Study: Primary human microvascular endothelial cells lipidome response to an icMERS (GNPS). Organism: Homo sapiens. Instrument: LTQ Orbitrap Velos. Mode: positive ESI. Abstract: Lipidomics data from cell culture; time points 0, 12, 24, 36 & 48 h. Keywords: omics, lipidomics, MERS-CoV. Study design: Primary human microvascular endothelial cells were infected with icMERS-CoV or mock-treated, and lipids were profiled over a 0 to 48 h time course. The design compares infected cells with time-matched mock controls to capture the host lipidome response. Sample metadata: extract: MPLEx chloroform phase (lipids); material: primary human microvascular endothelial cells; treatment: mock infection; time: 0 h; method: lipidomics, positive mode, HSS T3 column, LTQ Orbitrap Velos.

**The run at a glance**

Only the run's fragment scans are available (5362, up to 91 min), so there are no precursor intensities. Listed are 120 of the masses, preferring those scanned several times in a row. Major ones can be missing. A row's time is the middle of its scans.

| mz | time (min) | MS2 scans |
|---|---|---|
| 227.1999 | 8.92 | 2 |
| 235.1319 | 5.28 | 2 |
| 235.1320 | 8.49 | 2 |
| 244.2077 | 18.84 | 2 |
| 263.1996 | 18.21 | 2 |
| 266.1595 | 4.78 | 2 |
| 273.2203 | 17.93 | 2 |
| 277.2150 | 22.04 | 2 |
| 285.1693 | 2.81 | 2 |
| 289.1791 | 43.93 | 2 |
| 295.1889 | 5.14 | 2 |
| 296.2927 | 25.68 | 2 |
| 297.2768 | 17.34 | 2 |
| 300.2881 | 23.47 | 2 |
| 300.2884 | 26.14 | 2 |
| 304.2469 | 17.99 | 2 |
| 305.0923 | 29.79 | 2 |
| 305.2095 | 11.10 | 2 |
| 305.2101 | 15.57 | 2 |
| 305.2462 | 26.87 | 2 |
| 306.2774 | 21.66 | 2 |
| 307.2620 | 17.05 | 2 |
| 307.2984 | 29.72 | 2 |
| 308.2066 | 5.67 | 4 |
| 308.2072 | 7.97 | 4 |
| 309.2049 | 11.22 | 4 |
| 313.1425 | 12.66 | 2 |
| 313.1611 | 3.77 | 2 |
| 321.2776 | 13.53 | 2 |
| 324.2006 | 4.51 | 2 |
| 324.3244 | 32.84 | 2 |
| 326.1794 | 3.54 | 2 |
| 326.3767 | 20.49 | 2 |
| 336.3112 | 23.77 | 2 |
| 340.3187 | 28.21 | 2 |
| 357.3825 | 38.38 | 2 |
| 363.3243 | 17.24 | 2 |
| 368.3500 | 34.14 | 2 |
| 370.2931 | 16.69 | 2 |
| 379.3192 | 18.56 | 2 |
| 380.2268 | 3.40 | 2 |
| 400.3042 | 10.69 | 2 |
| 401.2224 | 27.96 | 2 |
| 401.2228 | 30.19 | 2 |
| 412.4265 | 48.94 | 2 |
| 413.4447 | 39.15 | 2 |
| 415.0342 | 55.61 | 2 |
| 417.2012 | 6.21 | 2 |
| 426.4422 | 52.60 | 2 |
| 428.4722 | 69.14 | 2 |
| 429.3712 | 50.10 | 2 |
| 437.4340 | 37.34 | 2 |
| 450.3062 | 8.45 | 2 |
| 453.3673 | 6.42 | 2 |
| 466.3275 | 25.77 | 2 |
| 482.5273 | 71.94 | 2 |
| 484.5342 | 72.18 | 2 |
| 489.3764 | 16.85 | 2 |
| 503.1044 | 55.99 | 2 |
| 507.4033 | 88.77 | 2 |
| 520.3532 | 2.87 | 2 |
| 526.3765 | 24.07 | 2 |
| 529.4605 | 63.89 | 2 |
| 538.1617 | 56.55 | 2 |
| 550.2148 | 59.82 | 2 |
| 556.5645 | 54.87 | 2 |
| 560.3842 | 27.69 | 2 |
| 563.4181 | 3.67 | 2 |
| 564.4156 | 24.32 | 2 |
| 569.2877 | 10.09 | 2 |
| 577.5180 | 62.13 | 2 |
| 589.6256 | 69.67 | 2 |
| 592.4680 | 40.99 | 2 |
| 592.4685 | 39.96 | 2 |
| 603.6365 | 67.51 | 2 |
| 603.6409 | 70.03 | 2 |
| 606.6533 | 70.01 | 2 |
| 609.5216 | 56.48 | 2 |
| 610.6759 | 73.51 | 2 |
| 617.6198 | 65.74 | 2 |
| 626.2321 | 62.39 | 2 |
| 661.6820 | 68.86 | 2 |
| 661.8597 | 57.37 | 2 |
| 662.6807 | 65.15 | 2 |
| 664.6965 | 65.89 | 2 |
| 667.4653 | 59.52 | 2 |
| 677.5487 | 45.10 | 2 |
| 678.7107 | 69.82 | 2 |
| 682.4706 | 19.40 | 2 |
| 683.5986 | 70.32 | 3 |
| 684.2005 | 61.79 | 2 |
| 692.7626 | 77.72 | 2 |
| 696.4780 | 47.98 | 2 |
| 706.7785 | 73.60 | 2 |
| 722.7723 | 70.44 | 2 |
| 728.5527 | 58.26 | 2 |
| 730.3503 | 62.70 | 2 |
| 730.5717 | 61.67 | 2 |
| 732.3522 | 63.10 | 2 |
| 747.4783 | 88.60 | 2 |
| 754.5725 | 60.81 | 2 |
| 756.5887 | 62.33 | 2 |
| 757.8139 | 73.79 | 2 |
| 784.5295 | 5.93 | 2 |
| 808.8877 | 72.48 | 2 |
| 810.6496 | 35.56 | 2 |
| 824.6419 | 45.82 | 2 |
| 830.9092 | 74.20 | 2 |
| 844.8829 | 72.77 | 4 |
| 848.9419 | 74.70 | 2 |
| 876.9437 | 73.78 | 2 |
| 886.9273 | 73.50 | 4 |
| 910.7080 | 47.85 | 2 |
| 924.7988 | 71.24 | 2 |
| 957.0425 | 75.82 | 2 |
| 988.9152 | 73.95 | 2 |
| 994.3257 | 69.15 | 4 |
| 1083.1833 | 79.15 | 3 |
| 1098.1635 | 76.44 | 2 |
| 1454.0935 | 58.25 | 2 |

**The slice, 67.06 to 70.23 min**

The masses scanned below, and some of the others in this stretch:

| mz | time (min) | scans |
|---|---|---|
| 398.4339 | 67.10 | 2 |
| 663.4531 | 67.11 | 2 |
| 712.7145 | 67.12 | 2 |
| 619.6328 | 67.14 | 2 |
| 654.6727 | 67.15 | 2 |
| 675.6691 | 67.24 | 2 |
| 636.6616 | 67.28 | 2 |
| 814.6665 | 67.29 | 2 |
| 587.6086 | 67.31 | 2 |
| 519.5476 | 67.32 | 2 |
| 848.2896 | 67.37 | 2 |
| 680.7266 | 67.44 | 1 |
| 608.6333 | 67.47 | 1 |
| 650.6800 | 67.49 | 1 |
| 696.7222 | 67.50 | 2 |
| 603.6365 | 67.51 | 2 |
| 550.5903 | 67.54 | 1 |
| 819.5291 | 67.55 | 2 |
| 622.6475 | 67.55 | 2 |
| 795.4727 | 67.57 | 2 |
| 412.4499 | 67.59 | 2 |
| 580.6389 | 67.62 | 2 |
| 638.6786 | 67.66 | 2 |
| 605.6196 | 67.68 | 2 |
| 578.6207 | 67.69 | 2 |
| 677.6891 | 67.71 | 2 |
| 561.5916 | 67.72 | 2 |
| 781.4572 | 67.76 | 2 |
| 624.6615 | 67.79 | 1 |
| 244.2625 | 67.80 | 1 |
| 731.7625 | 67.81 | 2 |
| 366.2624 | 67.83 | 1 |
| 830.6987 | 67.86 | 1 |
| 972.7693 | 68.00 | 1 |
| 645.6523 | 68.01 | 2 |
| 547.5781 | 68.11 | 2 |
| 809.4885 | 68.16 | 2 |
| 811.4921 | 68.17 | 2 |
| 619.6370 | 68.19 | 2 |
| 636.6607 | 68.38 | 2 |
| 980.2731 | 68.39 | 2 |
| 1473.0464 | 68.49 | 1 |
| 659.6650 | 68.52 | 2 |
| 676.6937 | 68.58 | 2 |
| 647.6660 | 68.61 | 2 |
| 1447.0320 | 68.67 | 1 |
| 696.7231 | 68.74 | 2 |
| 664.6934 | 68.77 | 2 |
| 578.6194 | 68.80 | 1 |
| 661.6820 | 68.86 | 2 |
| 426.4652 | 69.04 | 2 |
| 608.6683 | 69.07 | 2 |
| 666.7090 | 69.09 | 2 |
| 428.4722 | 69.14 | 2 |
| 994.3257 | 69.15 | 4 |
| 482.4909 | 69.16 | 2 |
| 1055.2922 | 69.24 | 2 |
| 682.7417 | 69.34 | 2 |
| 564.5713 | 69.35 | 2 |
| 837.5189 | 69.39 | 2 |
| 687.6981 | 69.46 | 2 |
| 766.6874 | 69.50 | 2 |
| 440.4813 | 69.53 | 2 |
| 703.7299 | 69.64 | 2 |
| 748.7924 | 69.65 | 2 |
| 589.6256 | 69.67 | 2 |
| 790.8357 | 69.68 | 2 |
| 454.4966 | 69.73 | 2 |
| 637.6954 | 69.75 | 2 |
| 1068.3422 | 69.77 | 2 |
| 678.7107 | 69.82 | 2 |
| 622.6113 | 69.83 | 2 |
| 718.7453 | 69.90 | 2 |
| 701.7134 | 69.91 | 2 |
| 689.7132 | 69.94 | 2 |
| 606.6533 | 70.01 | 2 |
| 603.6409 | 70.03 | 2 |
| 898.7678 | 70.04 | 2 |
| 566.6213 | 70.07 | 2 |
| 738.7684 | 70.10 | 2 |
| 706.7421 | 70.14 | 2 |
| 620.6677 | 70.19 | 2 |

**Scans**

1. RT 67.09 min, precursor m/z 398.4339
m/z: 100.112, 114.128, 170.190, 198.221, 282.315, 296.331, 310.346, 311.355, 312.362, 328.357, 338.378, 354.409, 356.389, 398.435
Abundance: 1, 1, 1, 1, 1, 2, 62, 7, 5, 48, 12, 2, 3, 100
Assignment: Ion formula C26H56NO+; adduct and structure open. Confidence 0.99.
Annotated peaks: m/z 310.346 C21H44N+; m/z 312.362 C21H46N+; m/z 328.357 C21H46NO+; m/z 338.378 C23H48N+; m/z 356.389 C23H50NO+; m/z 398.435 C26H56NO+ (precursor)

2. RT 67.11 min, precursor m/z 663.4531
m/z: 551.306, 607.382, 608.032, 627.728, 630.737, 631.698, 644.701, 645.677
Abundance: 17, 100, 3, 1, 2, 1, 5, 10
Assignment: Ion formula C42H64O4P+; adduct and structure open. A better scan would help confirm this. Much of the strong signal is not assigned to this ion.

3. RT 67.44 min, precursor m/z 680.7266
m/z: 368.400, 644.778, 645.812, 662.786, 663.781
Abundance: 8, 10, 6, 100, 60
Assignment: Reads as inorganic or metal-containing ion. A better scan would help confirm this. Confidence 0.78.

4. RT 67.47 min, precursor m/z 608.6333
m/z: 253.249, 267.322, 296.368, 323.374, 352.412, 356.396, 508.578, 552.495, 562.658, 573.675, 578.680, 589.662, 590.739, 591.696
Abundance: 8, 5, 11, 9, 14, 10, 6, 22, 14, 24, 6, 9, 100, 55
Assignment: Ion formula probably C40H82NO2+. A better scan would help confirm this.

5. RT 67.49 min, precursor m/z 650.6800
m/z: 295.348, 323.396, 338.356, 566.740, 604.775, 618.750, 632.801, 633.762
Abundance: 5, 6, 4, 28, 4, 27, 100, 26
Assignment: Reads as inorganic or metal-containing ion. Confidence 0.65.

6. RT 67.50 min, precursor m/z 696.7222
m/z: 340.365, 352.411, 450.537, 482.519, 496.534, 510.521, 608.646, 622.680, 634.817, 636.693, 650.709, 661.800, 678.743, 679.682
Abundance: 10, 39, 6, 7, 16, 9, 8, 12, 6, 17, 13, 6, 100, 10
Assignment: Reads as inorganic or metal-containing ion. Confidence 0.65.

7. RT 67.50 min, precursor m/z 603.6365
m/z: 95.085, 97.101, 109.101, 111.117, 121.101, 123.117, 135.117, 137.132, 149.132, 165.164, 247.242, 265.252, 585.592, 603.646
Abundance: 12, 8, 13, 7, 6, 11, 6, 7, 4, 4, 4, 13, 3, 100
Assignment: By mass alone: 165.164 C12H21+, 149.132 C11H17+, 137.132 C10H17+, 135.117 C10H15+, 123.117 C9H15+, 121.101 C9H13+, 111.117 C8H15+, 109.101 C8H13+, 97.101 C7H13+, 95.085 C7H11+. No formula scored well. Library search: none.

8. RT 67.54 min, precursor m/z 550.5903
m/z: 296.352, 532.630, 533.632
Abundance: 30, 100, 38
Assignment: Ion formula probably C37H76NO+.

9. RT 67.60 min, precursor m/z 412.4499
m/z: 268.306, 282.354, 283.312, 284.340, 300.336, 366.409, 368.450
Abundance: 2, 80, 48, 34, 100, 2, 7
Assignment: Ion formula C27H58NO+; adduct and structure open. A better scan would help confirm this. Much of the strong signal is not assigned to this ion.

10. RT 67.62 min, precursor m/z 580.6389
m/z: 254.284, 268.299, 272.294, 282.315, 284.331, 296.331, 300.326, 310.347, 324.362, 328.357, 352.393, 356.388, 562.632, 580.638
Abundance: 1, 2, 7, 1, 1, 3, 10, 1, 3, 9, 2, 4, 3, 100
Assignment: C39H82NO+; most likely C39H81NO as [M+H]+. No structure assigned. Confidence 0.71.
Annotated peaks: m/z 254.284 C17H36N+; m/z 268.299 C18H38N+; m/z 272.294 C17H38NO+; m/z 282.315 C19H40N+; m/z 284.331 C19H42N+; m/z 296.331 C20H42N+; m/z 300.326 C19H42NO+; m/z 310.347 C21H44N+; m/z 324.362 C22H46N+; m/z 328.357 C21H46NO+; m/z 352.393 C24H50N+; m/z 356.388 C23H50NO+; m/z 580.638 C39H82NO+ (precursor)

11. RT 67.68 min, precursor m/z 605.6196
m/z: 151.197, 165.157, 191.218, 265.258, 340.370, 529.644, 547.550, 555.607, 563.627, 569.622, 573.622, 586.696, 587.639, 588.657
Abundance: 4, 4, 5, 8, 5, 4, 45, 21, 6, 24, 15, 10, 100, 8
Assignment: Reads as inorganic or metal-containing ion. Confidence 0.65.

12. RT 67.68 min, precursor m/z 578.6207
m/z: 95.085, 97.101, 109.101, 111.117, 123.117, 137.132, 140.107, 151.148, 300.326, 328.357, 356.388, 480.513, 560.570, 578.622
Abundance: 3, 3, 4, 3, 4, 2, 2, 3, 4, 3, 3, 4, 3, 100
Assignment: Formula candidates: C39H80NO+ 0.55. If C39H80NO+: assigned product ions: 480.513 C32H66NO+, 356.388 C23H50NO+, 328.357 C21H46NO+, 300.326 C19H42NO+, 151.148 C11H19+, 137.132 C10H17+, 123.117 C9H15+, 111.117 C8H15+, 109.101 C8H13+, 97.101 C7H13+, 95.085 C7H11+. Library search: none.

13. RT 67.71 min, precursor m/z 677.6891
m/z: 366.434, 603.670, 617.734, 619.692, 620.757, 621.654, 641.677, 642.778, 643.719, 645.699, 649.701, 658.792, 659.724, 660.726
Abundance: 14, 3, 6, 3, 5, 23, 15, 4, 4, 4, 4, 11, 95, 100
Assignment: Reads as inorganic or metal-containing ion. Confidence 0.65.

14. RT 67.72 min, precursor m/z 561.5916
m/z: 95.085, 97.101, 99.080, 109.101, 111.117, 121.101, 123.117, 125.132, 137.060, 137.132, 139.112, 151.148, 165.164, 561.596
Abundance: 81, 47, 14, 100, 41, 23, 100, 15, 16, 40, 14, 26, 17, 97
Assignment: By mass alone: 165.164 C12H21+, 151.148 C11H19+, 139.112 C9H15O+, 137.132 C10H17+, 125.132 C9H17+, 123.117 C9H15+, 121.101 C9H13+, 111.117 C8H15+, 109.101 C8H13+, 97.101 C7H13+, 95.085 C7H11+. No formula scored well. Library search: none.

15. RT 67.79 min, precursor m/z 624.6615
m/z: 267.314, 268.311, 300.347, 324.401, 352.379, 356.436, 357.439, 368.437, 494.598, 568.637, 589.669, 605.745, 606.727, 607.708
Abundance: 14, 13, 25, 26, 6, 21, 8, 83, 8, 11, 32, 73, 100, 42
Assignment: Reads as inorganic or metal-containing ion. A better scan would help confirm this. Confidence 0.78.

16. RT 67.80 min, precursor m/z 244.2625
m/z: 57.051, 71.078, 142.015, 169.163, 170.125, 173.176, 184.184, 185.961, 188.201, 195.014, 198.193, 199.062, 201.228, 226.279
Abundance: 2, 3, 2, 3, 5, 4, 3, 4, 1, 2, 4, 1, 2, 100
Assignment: Ion formula probably C15H34NO+. Much of the strong signal is not assigned to this ion.

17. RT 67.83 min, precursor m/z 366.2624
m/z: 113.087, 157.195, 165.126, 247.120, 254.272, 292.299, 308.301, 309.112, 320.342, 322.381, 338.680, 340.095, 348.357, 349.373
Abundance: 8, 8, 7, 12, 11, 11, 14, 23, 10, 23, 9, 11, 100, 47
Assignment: Ion formula probably C21H36NO4+.

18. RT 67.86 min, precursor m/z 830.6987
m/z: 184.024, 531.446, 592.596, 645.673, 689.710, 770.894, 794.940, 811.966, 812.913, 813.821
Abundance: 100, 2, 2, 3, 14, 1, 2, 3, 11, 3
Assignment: Ion formula probably C48H97NO7P+. A better scan would help confirm this.

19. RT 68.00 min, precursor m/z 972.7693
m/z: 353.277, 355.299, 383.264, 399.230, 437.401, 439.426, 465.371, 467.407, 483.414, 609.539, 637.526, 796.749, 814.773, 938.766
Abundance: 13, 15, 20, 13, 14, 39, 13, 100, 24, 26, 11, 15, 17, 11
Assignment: Ion formula probably C55H106NO12+. Confidence 0.57.
Annotated peaks: m/z 355.299 C25H39O+; m/z 383.264 C18H39O8+; m/z 399.230 C28H31O2+; m/z 437.401 C31H51N+•; m/z 439.426 C32H55+; m/z 465.371 C32H49O2+; m/z 467.407 C29H55O4+; m/z 814.773 C54H102O4+•

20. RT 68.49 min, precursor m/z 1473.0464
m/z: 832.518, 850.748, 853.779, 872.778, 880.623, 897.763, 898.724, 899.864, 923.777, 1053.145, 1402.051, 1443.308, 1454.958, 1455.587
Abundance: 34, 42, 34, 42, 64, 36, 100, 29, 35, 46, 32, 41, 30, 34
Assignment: Ion formula probably C81H152NO17P2+. Much of the strong signal is not assigned to this ion.

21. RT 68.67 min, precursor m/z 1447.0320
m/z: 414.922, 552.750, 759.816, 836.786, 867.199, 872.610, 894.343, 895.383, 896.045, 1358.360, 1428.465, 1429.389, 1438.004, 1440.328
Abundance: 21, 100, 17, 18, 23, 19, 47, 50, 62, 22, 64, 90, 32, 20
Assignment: Ion formula probably C79H150NO17P2+. Much of the strong signal is not assigned to this ion.

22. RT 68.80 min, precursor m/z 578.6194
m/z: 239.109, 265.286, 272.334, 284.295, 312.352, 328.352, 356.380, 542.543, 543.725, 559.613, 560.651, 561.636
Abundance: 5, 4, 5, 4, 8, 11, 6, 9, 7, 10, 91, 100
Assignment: Reads as inorganic or metal-containing ion. Confidence 0.65.

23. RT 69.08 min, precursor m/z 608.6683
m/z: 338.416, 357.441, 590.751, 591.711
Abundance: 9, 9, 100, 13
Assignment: Ion formula probably C41H86NO+.

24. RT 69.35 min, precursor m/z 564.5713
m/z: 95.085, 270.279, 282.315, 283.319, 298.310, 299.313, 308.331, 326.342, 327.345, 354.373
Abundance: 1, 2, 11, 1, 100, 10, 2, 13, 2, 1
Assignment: Ion formula C37H74NO2+; adduct and structure open. Confidence 0.98.
Annotated peaks: m/z 282.315 C19H40N+; m/z 298.310 C19H40NO+; m/z 326.342 C21H44NO+

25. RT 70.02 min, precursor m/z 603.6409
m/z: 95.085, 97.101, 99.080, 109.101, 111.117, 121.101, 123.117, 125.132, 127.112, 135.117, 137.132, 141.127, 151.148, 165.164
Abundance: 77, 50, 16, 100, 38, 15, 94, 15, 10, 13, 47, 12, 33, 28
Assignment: Ion formula probably C42H83O+. Confidence 0.74.
Annotated peaks: m/z 95.085 C7H11+; m/z 97.101 C7H13+; m/z 99.080 C6H11O+; m/z 109.101 C8H13+; m/z 111.117 C8H15+; m/z 121.101 C9H13+; m/z 123.117 C9H15+; m/z 125.132 C9H17+; m/z 127.112 C8H15O+; m/z 135.117 C10H15+; m/z 137.132 C10H17+; m/z 141.127 C9H17O+; m/z 151.148 C11H19+; m/z 165.164 C12H21+

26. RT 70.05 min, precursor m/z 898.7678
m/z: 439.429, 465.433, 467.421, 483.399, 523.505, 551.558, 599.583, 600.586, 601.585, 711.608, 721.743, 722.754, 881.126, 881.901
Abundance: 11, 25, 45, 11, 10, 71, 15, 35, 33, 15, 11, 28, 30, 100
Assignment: Ion formula probably C57H102NO6+. The selected precursor is its M+2 isotope peak.

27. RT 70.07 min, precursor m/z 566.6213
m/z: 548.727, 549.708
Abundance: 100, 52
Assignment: Ion formula C38H80NO+; adduct and structure open. A better scan would help confirm this.

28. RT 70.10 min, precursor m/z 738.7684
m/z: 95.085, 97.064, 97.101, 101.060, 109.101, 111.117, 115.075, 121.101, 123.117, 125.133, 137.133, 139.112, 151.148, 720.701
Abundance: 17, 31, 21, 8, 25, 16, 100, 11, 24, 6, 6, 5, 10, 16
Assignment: Formula candidates: C48H100NO3+ 0.69. If C48H100NO3+: fragment formulas: 151.148 C11H19+, 139.112 C9H15O+, 137.133 C10H17+, 125.133 C9H17+, 123.117 C9H15+, 121.101 C9H13+, 115.075 C6H11O2+, 111.117 C8H15+, 109.101 C8H13+, 101.060 C5H9O2+, 97.101 C7H13+, 97.064 C6H9O+, 95.085 C7H11+. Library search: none.

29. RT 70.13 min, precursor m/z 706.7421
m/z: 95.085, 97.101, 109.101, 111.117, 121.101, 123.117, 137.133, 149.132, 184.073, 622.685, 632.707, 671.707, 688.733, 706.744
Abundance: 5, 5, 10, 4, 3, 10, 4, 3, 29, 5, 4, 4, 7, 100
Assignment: Neutral losses: H2O to 688.733, H2O + NH3 to 671.707. By mass alone: 149.132 C11H17+, 137.133 C10H17+, 123.117 C9H15+, 121.101 C9H13+, 111.117 C8H15+, 109.101 C8H13+, 97.101 C7H13+, 95.085 C7H11+. No formula scored well. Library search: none.

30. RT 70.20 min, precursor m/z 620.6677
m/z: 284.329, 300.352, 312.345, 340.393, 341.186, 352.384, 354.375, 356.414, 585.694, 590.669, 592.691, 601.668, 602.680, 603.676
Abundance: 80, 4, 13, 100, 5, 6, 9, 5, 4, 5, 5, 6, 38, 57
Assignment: Ion formula probably C42H86NO+. A better scan would help confirm this.

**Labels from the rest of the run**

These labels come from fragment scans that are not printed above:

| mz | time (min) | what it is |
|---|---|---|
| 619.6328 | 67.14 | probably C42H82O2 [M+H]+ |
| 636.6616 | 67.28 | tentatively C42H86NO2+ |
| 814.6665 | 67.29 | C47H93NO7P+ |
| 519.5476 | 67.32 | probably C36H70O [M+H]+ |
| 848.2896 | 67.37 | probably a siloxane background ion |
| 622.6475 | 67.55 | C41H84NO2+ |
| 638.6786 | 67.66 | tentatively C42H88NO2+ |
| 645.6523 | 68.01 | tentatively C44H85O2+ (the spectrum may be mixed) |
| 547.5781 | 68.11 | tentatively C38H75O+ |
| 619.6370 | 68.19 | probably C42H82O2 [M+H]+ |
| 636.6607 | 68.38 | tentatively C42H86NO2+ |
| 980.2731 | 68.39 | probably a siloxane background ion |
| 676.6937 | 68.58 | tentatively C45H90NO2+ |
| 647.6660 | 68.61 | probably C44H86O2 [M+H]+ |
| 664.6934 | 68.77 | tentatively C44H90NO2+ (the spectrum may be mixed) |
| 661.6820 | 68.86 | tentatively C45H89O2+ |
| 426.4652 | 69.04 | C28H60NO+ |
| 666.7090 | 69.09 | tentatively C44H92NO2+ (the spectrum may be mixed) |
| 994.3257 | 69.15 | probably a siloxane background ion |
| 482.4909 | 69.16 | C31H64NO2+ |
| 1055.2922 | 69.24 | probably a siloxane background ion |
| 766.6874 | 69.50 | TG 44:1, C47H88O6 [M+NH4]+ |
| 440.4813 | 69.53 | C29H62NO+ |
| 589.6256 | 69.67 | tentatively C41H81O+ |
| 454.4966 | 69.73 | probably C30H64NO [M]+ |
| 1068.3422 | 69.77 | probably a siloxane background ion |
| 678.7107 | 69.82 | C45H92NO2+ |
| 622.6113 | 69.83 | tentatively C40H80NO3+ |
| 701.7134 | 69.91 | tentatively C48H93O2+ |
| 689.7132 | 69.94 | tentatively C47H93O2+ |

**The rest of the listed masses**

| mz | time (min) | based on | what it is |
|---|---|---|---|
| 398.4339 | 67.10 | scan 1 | C26H56NO+ |
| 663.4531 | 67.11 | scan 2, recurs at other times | probably C42H64O4P+ (the spectrum may be mixed) (perhaps background, or a peak's tail) |
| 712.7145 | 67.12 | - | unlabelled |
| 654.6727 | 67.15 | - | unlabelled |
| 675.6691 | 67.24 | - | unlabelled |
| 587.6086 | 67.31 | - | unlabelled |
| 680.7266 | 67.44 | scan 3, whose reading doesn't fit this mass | unlabelled |
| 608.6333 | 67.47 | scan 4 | tentatively C40H82NO2+ |
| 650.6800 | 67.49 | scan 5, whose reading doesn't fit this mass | unlabelled |
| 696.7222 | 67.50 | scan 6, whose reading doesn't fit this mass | unlabelled |
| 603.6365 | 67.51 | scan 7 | unlabelled |
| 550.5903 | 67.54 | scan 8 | tentatively C37H76NO+ |
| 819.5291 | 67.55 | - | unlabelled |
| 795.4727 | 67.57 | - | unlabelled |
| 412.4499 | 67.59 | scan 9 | probably C27H58NO+ (the spectrum may be mixed) |
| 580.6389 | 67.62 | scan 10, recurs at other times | probably C39H81NO [M+H]+ (perhaps background, or a peak's tail) |
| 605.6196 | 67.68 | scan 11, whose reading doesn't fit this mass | unlabelled |
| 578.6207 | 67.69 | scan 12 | unlabelled |
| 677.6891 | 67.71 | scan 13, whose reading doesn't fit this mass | unlabelled |
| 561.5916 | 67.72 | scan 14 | unlabelled |
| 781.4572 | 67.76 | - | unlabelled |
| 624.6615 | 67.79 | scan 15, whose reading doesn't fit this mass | unlabelled |
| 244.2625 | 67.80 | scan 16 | tentatively C15H34NO+ (the spectrum may be mixed) |
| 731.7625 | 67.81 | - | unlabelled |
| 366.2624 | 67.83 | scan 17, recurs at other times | tentatively C21H36NO4+ (perhaps background, or a peak's tail) |
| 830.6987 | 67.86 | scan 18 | tentatively C48H97NO7P+ |
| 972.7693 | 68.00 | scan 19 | tentatively C55H106NO12+ |
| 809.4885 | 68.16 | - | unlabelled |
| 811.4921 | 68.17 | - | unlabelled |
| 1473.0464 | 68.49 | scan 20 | tentatively C81H152NO17P2+ (the spectrum may be mixed) |
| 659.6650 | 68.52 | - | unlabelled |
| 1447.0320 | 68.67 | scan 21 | tentatively C79H150NO17P2+ (the spectrum may be mixed) |
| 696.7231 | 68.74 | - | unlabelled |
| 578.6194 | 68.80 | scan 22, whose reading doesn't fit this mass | unlabelled |
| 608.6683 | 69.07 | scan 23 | tentatively C41H86NO+ |
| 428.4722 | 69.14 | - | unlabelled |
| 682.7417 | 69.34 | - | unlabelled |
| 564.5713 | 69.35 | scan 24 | C37H74NO2+ |
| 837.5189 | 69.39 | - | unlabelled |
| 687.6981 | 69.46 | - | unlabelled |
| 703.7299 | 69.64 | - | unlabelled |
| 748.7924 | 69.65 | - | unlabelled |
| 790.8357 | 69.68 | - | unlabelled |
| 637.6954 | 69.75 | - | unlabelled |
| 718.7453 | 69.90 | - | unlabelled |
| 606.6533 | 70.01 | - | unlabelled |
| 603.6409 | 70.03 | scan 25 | tentatively C42H83O+ |
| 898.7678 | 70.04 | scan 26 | perhaps an isotope peak of C57H102NO6+ |
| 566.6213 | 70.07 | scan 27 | probably C38H80NO+ |
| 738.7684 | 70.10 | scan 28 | unlabelled |
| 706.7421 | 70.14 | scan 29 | unlabelled |
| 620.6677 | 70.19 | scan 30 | tentatively C42H86NO+ |